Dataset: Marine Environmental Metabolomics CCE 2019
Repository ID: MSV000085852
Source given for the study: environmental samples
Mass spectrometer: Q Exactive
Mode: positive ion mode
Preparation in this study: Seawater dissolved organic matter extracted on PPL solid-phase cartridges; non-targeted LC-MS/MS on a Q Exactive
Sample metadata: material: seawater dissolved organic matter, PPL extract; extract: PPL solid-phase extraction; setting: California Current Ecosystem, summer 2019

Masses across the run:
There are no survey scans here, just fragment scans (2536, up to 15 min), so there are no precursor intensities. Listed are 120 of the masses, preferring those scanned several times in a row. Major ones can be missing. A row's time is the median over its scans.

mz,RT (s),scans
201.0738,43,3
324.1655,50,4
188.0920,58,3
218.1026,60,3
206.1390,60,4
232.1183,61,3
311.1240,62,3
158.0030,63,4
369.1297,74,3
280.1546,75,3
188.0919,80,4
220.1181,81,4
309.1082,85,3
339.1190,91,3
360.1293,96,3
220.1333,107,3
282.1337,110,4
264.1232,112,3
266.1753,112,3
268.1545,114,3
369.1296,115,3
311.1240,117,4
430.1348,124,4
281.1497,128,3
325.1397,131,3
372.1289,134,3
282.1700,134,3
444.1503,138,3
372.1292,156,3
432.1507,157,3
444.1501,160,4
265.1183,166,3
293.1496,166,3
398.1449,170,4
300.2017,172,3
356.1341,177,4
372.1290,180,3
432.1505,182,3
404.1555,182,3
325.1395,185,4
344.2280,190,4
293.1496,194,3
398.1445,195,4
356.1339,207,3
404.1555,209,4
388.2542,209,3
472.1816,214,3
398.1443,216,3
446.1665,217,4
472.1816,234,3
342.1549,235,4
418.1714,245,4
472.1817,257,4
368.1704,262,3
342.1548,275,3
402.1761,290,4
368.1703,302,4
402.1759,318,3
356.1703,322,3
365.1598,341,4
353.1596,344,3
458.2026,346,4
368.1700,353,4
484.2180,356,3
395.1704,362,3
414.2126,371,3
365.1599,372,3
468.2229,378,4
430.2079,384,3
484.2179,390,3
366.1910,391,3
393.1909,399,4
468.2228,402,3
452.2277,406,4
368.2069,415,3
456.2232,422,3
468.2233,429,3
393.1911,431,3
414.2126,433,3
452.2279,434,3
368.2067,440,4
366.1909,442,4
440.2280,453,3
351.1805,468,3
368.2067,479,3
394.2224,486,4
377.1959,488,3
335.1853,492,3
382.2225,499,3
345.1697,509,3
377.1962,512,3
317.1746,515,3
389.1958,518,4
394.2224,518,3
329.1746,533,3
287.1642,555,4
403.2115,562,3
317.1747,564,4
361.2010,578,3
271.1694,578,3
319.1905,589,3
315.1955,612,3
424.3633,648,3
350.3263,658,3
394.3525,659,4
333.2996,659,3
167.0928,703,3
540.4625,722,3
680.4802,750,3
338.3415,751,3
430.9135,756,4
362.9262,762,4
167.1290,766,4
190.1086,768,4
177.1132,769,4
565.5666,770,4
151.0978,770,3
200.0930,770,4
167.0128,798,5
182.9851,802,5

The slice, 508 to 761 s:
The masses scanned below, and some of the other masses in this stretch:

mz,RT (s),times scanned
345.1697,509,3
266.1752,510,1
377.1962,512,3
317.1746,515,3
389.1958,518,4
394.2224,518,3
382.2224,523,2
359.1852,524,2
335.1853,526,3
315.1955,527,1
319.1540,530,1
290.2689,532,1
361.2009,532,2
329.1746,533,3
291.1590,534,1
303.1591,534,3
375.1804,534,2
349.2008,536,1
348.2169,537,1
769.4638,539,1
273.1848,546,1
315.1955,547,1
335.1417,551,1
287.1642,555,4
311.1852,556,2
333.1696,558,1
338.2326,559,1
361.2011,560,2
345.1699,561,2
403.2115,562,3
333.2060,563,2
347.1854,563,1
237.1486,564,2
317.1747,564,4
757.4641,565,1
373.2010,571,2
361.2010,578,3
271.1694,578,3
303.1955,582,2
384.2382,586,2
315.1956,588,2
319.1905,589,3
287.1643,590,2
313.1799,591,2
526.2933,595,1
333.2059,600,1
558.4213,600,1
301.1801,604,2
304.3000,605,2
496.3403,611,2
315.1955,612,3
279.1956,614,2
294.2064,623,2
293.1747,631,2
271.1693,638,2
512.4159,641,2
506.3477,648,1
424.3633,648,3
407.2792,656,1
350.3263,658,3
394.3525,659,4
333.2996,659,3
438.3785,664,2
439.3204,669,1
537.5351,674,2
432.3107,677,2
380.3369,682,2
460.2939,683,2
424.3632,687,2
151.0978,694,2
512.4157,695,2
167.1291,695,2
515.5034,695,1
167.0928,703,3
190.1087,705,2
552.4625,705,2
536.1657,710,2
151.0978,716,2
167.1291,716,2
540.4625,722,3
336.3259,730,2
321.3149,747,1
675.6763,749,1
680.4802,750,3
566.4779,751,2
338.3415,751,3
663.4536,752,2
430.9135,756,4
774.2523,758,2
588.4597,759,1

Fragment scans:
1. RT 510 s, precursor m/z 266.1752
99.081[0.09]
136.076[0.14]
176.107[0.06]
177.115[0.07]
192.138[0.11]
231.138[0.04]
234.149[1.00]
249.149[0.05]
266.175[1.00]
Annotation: The ion is C15H24NO3+. Estimated probability 1.00.
Peak formulas, by exact mass:
99.081 C6H11O+
136.076 C8H10NO+
176.107 C11H14NO+ (loss of C4H10O2)
192.138 C12H18NO+ (loss of C3H6O2)
234.149 C14H20NO2+ (loss of CH4O)
249.149 C15H21O3+ (loss of NH3)
266.175 C15H24NO3+ (precursor)

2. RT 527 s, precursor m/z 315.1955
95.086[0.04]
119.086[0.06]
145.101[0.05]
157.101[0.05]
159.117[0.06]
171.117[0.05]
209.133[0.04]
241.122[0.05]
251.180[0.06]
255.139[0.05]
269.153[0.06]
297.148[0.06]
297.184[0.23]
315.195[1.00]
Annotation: Precursor loses CH2O2 + H2O to 251.180. By mass alone: 171.117 C13H15+, 159.117 C12H15+, 119.086 C9H11+, 95.086 C7H11+.

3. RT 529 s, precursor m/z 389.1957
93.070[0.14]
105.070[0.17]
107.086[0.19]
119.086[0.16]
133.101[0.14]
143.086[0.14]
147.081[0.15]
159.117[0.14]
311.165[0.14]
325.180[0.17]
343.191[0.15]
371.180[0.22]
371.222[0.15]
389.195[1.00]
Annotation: Ion formula probably C22H29O6+. Estimated probability 0.81.
Peak formulas, by exact mass:
93.070 C7H9+
105.070 C8H9+
107.086 C8H11+
119.086 C9H11+
133.101 C10H13+
143.086 C11H11+
147.081 C10H11O+
159.117 C12H15+
311.165 C20H23O3+ (loss of C2H6O3)
325.180 C21H25O3+ (loss of CH2O2 + H2O)
343.191 C21H27O4+ (loss of CH2O2)
389.195 C22H29O6+ (precursor)

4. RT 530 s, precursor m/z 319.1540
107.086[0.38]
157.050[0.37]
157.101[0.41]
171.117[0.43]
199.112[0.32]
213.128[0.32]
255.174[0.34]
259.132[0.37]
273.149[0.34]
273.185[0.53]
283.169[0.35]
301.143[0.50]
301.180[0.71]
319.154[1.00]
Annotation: The ion is C18H23O5+. Estimated probability 1.00.
Peak formulas, by exact mass:
107.086 C8H11+
157.050 C7H9O4+
171.117 C13H15+
199.112 C14H15O+
213.128 C15H17O+
273.149 C17H21O3+ (loss of CH2O2)
301.143 C18H21O4+ (loss of H2O)
319.154 C18H23O5+ (precursor)

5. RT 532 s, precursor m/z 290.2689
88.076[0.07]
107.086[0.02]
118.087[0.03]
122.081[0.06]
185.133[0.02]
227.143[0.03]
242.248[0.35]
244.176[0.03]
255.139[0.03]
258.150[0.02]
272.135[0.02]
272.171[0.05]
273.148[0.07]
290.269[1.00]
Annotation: Ion formula probably C16H36NO3+. Estimated probability 0.85.
Peak formulas, by exact mass:
88.076 C4H10NO+
107.086 C8H11+
118.087 C5H12NO2+
122.081 C4H12NO3+
242.248 C15H32NO+ (loss of CH4O2)
290.269 C16H36NO3+ (precursor)
Possible structures (probability):
16-hydroxypalmitic acid, O=C(O)CCCCCCCCCCCCCCCO as [M+NH4]+ (0.06)
N,N-bis(2-hydroxyethyl)dodecan-1-amine oxide, CCCCCCCCCCCC[N+]([O-])(CCO)CCO as [M+H]+ (0.04)
none of these (0.90)

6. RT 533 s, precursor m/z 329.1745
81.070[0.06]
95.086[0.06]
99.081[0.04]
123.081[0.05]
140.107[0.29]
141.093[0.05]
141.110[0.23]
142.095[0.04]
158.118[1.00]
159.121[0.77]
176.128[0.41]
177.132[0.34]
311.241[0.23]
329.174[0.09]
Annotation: The ion is C20H25O4+. This scan alone may not settle the call. Some main peaks are unassigned, so the spectrum may be mixed.

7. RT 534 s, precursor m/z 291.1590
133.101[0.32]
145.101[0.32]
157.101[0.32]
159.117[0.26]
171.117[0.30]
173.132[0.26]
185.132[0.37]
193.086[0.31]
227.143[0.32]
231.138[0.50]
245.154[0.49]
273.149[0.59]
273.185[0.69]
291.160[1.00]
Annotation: The ion is C17H23O4+. Estimated probability 0.99.
Peak formulas, by exact mass:
133.101 C10H13+
159.117 C12H15+
171.117 C13H15+
173.132 C13H17+
193.086 C11H13O3+ (loss of C6H10O)
231.138 C15H19O2+ (loss of C2H4O2)
245.154 C16H21O2+ (loss of CH2O2)
273.149 C17H21O3+ (loss of H2O)
291.160 C17H23O4+ (precursor)

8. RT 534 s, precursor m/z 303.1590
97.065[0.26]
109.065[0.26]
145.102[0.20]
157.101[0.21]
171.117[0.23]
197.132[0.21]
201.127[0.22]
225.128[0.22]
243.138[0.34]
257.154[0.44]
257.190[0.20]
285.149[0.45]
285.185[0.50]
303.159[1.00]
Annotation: The ion is C18H23O4+. Estimated probability 1.00.
Peak formulas, by exact mass:
97.065 C6H9O+
109.065 C7H9O+
171.117 C13H15+
197.132 C15H17+
225.128 C16H17O+ (loss of C2H6O3)
257.154 C17H21O2+ (loss of CH2O2)
285.149 C18H21O3+ (loss of H2O)
303.159 C18H23O4+ (precursor)

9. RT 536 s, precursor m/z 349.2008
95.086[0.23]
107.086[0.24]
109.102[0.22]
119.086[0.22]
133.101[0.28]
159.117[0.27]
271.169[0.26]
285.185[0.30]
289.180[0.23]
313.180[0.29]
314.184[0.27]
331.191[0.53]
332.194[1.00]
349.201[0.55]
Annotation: C20H29O5+; most likely C20H28O5 as [M+H]+. No structure assigned. Estimated probability 0.88.
Peak formulas, by exact mass:
95.086 C7H11+
107.086 C8H11+
109.102 C8H13+
119.086 C9H11+
133.101 C10H13+
159.117 C12H15+
271.169 C18H23O2+ (loss of C2H6O3)
285.185 C19H25O2+ (loss of CH2O2 + H2O)
289.180 C18H25O3+ (loss of C2H4O2)
313.180 C20H25O3+ (loss of 2 H2O)
331.191 C20H27O4+ (loss of H2O)
349.201 C20H29O5+ (precursor)

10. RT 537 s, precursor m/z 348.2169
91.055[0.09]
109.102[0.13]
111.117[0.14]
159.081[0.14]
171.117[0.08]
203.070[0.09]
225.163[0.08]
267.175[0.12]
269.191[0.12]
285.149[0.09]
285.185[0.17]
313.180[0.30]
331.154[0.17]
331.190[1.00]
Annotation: C20H30NO4+; most likely C20H26O4 as [M+NH4]+. No structure assigned.

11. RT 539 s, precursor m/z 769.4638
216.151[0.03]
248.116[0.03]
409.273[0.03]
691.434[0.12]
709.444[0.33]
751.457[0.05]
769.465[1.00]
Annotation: Precursor loses H2O to 751.457, C2H4O2 to 709.444.

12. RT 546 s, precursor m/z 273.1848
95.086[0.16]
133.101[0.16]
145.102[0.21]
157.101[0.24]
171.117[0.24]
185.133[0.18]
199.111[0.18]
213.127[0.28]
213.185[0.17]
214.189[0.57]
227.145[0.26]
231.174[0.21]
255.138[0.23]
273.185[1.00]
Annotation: The ion is C18H25O2+. Estimated probability 1.00.
Peak formulas, by exact mass:
95.086 C7H11+
133.101 C10H13+
171.117 C13H15+
185.133 C14H17+ (loss of C4H8O2)
213.127 C15H17O+ (loss of C3H8O)
231.174 C16H23O+ (loss of C2H2O)
273.185 C18H25O2+ (precursor)

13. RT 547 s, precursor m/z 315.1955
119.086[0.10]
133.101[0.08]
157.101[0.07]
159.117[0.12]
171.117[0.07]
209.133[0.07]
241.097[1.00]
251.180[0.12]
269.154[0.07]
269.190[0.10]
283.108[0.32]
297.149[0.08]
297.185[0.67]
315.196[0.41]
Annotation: The ion is C20H27O3+.

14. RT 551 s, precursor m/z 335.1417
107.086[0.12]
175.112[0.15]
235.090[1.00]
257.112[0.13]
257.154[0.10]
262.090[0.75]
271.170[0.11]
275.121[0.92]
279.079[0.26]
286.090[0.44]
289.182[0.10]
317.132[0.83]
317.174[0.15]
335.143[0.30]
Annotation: Tentative formulas, best first: C17H23N2O3S+ 0.42. Precursor loses H2O to 317.132, C4H8 to 279.079, C2H4O2 to 275.121. By mass alone: 107.086 C8H11+.

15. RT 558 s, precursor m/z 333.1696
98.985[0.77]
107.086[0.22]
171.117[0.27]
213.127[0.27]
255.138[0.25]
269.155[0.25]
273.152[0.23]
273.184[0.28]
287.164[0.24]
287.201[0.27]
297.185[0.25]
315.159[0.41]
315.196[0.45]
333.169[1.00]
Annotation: Precursor loses H2O to 315.159, CH2O2 to 287.164, CH2O2 + H2O to 269.155, C6H10O5 to 171.117. By mass alone: 171.117 C13H15+, 107.086 C8H11+.

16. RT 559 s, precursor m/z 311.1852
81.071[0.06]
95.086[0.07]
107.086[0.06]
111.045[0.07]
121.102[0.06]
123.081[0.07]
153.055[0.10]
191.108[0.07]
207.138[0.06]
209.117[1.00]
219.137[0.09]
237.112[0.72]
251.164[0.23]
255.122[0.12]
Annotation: Ion formula probably C17H27O5+.

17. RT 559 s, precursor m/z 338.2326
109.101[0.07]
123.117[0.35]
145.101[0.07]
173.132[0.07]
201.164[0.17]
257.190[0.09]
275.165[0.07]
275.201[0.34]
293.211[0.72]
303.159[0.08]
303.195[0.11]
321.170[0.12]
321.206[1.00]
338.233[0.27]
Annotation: C19H32NO4+; most likely C19H28O4 as [M+NH4]+. No structure assigned. Estimated probability 0.98.
Peak formulas, by exact mass:
109.101 C8H13+
123.117 C9H15+
173.132 C13H17+
201.164 C15H21+
275.165 C17H23O3+
275.201 C18H27O2+ (loss of CH5NO2)
293.211 C18H29O3+ (loss of CH3NO)
338.233 C19H32NO4+ (precursor)

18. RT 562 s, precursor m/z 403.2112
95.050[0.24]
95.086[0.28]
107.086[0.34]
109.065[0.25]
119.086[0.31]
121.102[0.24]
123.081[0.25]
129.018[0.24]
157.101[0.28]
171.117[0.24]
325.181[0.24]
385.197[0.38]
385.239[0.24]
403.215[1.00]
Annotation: The ion is C23H31O6+. Estimated probability 1.00.
Peak formulas, by exact mass:
95.050 C6H7O+
95.086 C7H11+
107.086 C8H11+
109.065 C7H9O+
119.086 C9H11+
121.102 C9H13+
123.081 C8H11O+
129.018 C5H5O4+
171.117 C13H15+
325.181 C21H25O3+ (loss of C2H6O3)
403.215 C23H31O6+ (precursor)

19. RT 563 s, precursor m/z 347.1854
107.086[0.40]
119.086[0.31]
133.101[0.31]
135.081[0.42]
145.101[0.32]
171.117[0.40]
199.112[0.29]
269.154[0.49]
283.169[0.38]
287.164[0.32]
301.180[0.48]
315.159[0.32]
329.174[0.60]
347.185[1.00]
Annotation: The ion is C20H27O5+. Estimated probability 1.00.
Peak formulas, by exact mass:
107.086 C8H11+
119.086 C9H11+
133.101 C10H13+
135.081 C9H11O+
171.117 C13H15+
199.112 C14H15O+
269.154 C18H21O2+ (loss of C2H6O3)
283.169 C19H23O2+ (loss of CH2O2 + H2O)
287.164 C18H23O3+ (loss of C2H4O2)
301.180 C19H25O3+ (loss of CH2O2)
315.159 C19H23O4+ (loss of CH4O)
347.185 C20H27O5+ (precursor)

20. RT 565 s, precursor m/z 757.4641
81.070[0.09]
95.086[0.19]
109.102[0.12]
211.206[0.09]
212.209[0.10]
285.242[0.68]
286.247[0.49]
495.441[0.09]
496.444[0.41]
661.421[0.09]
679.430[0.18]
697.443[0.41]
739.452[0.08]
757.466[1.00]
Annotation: Ion formula probably C42H65N2O10+. This scan alone may not settle the call. Estimated probability 0.87.
Peak formulas, by exact mass:
81.070 C6H9+
95.086 C7H11+
109.102 C8H13+
211.206 C14H27O+
285.242 C17H33O3+
495.441 C31H59O4+
679.430 C37H61NO10+•
697.443 C40H61N2O8+ (loss of C2H4O2)
739.452 C42H63N2O9+ (loss of H2O)
757.466 C42H65N2O10+ (precursor)

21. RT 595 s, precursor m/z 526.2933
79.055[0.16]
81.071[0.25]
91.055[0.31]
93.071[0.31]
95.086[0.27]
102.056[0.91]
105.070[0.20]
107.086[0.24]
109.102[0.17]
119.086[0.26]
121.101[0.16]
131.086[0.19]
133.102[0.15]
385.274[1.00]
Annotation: The ion is C27H45NO7P+. Estimated probability 1.00. Likely class: Glycerophospholipids.
Peak formulas, by exact mass:
79.055 C6H7+
81.071 C6H9+
91.055 C7H7+
93.071 C7H9+
95.086 C7H11+
102.056 C4H8NO2+
105.070 C8H9+
107.086 C8H11+
109.102 C8H13+
119.086 C9H11+
121.101 C9H13+
131.086 C10H11+
133.102 C10H13+
385.274 C25H37O3+

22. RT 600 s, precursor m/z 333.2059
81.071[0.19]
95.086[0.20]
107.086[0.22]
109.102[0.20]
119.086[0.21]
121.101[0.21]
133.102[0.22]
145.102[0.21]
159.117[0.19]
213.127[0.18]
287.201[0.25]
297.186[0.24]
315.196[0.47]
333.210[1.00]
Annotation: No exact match. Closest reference: 3,8,12,16-tetramethyl-7,18-dioxatricyclo[13.3.0.06,8]octadeca-2,11,15-trien-17-one, CC1=CCCC2(C)OC2CCC(C)=CC2OC(=O)C(C)=C2CC1 ([M+H]+ 317.2111), shifted by +15.9949 (+O). Ion C20H29O4+, neutral C20H28O4. Treat the relationship as a lead only.
Peak formulas, by exact mass:
81.071 C6H9+
95.086 C7H11+
107.086 C8H11+
109.102 C8H13+
119.086 C9H11+
121.101 C9H13+
133.102 C10H13+
159.117 C12H15+
213.127 C15H17O+
287.201 C19H27O2+ (loss of CH2O2)
297.186 C20H25O2+ (loss of 2 H2O)
315.196 C20H27O3+ (loss of H2O)
333.210 C20H29O4+ (precursor)

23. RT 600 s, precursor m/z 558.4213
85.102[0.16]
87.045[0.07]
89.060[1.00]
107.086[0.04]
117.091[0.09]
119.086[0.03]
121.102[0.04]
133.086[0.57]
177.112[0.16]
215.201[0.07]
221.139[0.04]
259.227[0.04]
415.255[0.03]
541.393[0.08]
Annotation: Level 3: related to the [M+NH4]+ ion of Nonoxynol-9, CCCCCCCCCc1ccc(OCCOCCOCCOCCOCCOCCOCCOCCOCCO)cc1, with -C6H4 (-76.0313 Da). Likely C27H56O10, observed as [M+NH4]+. The formula is firmer than the structure.
Peak formulas, by exact mass:
85.102 C6H13+
87.045 C4H7O2+
89.060 C4H9O2+
117.091 C6H13O2+
119.086 C9H11+
133.086 C6H13O3+
177.112 C8H17O4+
215.201 C13H27O2+
221.139 C10H21O5+
259.227 C15H31O3+
415.255 C18H39O10+

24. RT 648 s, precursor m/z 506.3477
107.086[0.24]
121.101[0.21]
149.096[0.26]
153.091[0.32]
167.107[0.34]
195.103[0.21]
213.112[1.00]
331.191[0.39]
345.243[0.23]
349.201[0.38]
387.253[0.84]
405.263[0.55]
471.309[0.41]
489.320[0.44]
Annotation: C29H48NO6+; most likely C29H44O6 as [M+NH4]+. No structure assigned. Estimated probability 0.96.
Peak formulas, by exact mass:
107.086 C8H11+
121.101 C9H13+
153.091 C9H13O2+
167.107 C10H15O2+
195.103 C11H15O3+
213.112 C11H17O4+
331.191 C20H27O4+
345.243 C22H33O3+
349.201 C20H29O5+
387.253 C24H35O4+

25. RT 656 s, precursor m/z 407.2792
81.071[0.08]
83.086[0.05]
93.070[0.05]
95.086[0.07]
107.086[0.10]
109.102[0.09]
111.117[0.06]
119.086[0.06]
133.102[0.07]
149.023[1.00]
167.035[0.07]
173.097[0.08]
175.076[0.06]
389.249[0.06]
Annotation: The ion is C24H39O5+. Estimated probability 1.00.
Peak formulas, by exact mass:
81.071 C6H9+
83.086 C6H11+
93.070 C7H9+
95.086 C7H11+
107.086 C8H11+
109.102 C8H13+
111.117 C8H15+
119.086 C9H11+
133.102 C10H13+
149.023 C8H5O3+
167.035 C8H7O4+
175.076 C11H11O2+

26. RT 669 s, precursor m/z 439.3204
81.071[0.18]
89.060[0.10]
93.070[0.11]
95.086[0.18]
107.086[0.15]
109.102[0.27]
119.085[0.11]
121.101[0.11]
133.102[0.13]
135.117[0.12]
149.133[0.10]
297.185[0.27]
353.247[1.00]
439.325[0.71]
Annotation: The ion is C29H43O3+. Estimated probability 0.97.
Peak formulas, by exact mass:
81.071 C6H9+
93.070 C7H9+
95.086 C7H11+
107.086 C8H11+
109.102 C8H13+
119.085 C9H11+
121.101 C9H13+
133.102 C10H13+
135.117 C10H15+
149.133 C11H17+
297.185 C20H25O2+
353.247 C24H33O2+ (loss of C5H10O)
439.325 C29H43O3+ (precursor)

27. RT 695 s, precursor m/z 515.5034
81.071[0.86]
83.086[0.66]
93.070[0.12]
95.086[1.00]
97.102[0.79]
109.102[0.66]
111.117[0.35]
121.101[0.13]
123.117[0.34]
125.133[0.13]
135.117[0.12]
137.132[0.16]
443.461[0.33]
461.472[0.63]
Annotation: The ion is C32H67O4+. Estimated probability 0.99. Likely class: Fatty Acyls.
Peak formulas, by exact mass:
81.071 C6H9+
83.086 C6H11+
93.070 C7H9+
95.086 C7H11+
97.102 C7H13+
109.102 C8H13+
111.117 C8H15+
121.101 C9H13+
123.117 C9H15+
125.133 C9H17+
135.117 C10H15+
137.132 C10H17+
443.461 C32H59+
461.472 C32H61O+ (loss of 3 H2O)

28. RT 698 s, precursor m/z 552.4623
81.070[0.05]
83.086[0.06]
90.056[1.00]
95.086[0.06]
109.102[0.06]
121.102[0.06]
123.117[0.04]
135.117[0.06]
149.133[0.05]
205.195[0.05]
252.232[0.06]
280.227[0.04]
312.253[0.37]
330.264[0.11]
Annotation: The ion is C33H62NO5+. Estimated probability 0.99. Likely class: Carboxylic acids and derivatives.
Peak formulas, by exact mass:
81.070 C6H9+
83.086 C6H11+
90.056 C3H8NO2+
95.086 C7H11+
109.102 C8H13+
121.102 C9H13+
123.117 C9H15+
135.117 C10H15+
149.133 C11H17+
205.195 C15H25+
252.232 C16H30NO+
312.253 C18H34NO3+
330.264 C18H36NO4+

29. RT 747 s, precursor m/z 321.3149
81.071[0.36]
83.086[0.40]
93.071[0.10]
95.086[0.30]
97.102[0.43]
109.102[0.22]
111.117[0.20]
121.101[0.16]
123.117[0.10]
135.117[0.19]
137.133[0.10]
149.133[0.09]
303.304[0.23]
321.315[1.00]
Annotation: The ion is C22H41O+. Estimated probability 1.00. Likely class: Fatty Acyls. Possibly formed in the source.
Peak formulas, by exact mass:
81.071 C6H9+
83.086 C6H11+
93.071 C7H9+
95.086 C7H11+
97.102 C7H13+
109.102 C8H13+
111.117 C8H15+
121.101 C9H13+
123.117 C9H15+
135.117 C10H15+
137.133 C10H17+
149.133 C11H17+
321.315 C22H41O+ (precursor)

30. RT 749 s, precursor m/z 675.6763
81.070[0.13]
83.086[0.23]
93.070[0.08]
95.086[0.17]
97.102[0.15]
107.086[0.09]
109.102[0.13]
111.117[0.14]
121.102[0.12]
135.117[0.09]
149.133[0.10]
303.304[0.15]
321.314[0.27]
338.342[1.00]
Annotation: The ion is C44H87N2O2+. Estimated probability 0.99. Likely class: Fatty Acyls.
Peak formulas, by exact mass:
81.070 C6H9+
83.086 C6H11+
93.070 C7H9+
95.086 C7H11+
97.102 C7H13+
107.086 C8H11+
109.102 C8H13+
111.117 C8H15+
121.102 C9H13+
135.117 C10H15+
149.133 C11H17+
338.342 C22H44NO+

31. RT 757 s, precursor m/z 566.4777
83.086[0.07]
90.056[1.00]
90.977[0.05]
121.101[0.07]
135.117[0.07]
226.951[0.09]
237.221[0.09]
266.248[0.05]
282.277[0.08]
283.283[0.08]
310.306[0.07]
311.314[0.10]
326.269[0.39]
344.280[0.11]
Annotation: C34H64NO5+; most likely C34H63NO5 as [M+H]+. No structure assigned. Estimated probability 0.97.
Peak formulas, by exact mass:
83.086 C6H11+
90.056 C3H8NO2+
121.101 C9H13+
135.117 C10H15+
237.221 C16H29O+
266.248 C17H32NO+
326.269 C19H36NO3+
344.280 C19H38NO4+
Possible structures for C34H63NO5 [M+H]+ (probability):
COC(=O)CNC(=O)CC(CCCCCCCCCCC(C)C)OC(=O)CCC=CCCCCCCCC(C)C (in silico) (0.14)
none of these (0.86)

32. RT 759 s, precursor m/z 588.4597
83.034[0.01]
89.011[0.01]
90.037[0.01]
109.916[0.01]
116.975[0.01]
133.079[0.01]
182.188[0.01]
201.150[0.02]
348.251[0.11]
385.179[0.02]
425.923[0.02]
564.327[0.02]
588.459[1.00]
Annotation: C34H63NNaO5+; most likely C34H63NO5 as [M+Na]+. No structure assigned. Another ion of the same compound would help confirm this. Estimated probability 0.92.
Peak formulas, by exact mass:
201.150 C11H21O3+
348.251 C19H35NNaO3+
588.459 C34H63NNaO5+ (precursor)

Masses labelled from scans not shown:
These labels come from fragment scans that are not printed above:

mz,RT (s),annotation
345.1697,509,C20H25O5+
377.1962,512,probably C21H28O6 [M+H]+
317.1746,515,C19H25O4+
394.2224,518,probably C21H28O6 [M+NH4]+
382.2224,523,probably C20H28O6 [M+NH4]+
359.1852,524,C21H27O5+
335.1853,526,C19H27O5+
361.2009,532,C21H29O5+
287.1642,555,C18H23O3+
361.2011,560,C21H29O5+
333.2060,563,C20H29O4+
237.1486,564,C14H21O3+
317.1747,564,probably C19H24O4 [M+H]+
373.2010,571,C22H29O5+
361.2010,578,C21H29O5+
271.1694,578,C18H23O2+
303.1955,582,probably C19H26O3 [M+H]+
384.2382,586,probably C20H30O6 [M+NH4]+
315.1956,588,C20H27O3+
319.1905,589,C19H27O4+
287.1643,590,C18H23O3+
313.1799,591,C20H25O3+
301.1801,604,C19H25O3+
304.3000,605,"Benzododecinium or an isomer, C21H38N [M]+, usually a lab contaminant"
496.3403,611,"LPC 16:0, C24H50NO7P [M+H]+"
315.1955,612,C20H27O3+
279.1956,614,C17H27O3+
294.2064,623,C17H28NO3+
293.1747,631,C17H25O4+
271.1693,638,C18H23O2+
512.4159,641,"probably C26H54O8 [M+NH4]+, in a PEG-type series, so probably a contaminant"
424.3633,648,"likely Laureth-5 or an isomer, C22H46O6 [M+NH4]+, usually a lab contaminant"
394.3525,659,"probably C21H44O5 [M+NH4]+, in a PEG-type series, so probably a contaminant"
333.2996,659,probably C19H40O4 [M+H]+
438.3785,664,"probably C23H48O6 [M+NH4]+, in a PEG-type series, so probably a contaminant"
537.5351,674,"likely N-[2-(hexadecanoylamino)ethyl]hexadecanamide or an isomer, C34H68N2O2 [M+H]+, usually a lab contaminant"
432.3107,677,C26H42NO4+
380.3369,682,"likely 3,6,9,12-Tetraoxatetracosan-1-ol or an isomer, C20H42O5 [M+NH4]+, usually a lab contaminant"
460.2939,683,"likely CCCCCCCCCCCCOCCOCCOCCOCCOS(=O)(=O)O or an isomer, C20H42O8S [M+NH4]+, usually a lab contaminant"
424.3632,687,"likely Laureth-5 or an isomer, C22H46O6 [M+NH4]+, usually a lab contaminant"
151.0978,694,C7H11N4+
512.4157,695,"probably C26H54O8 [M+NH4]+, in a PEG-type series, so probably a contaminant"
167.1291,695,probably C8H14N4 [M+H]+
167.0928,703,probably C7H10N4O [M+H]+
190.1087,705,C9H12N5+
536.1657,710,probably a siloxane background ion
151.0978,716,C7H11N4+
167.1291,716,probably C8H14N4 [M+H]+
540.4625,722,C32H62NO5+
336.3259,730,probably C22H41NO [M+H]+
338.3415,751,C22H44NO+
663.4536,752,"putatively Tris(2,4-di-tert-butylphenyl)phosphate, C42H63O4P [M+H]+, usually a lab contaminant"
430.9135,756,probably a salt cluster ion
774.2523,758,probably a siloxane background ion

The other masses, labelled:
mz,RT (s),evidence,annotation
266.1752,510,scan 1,C15H24NO3+
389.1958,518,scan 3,tentatively C22H29O6+
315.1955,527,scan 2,unlabelled
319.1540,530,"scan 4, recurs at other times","C18H23O5+ (perhaps background, or a peak's tail)"
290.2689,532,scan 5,tentatively C16H36NO3+
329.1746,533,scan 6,probably C20H25O4+ (the spectrum may be mixed)
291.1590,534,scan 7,C17H23O4+
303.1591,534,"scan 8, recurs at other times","C18H23O4+ (perhaps background, or a peak's tail)"
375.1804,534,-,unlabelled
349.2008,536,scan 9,probably C20H28O5 [M+H]+
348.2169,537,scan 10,probably C20H26O4 [M+NH4]+
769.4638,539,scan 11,unlabelled
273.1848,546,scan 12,C18H25O2+
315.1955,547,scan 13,probably C20H27O3+
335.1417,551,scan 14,unlabelled
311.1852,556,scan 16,tentatively C17H27O5+
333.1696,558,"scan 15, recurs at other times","unlabelled (perhaps background, or a peak's tail)"
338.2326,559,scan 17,probably C19H28O4 [M+NH4]+
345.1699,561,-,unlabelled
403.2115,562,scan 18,C23H31O6+
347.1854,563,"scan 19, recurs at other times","C20H27O5+ (perhaps background, or a peak's tail)"
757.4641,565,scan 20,tentatively C42H65N2O10+
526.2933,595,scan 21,C27H45NO7P+
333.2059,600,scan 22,probably C20H28O4 [M+H]+
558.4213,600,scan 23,probably C27H56O10 [M+NH4]+
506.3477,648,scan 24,probably C29H44O6 [M+NH4]+
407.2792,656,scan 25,C24H39O5+
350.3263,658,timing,probably [M+NH4]+ of the molecule that gives 333.2996 (C19H40O4)
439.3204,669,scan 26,C29H43O3+
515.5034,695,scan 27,C32H67O4+
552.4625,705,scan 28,C33H62NO5+
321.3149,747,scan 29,C22H41O+
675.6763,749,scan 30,C44H87N2O2+
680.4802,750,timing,"probably [M+NH4]+ of the molecule that gives 663.4536 (putatively Tris(2,4-di-tert-butylphenyl)phosphate), usually a lab contaminant"
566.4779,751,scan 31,probably C34H63NO5 [M+H]+
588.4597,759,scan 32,probably C34H63NO5 [M+Na]+

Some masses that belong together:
- At 659 s, 2 masses probably come from one molecule, C19H40O4: 333.2996 [M+H]+ and 350.3263 [M+NH4]+.
- At 752 s, 2 masses probably come from one molecule, putatively Tris(2,4-di-tert-butylphenyl)phosphate (C42H63O4P), usually a lab contaminant: 663.4536 [M+H]+ and 680.4802 [M+NH4]+.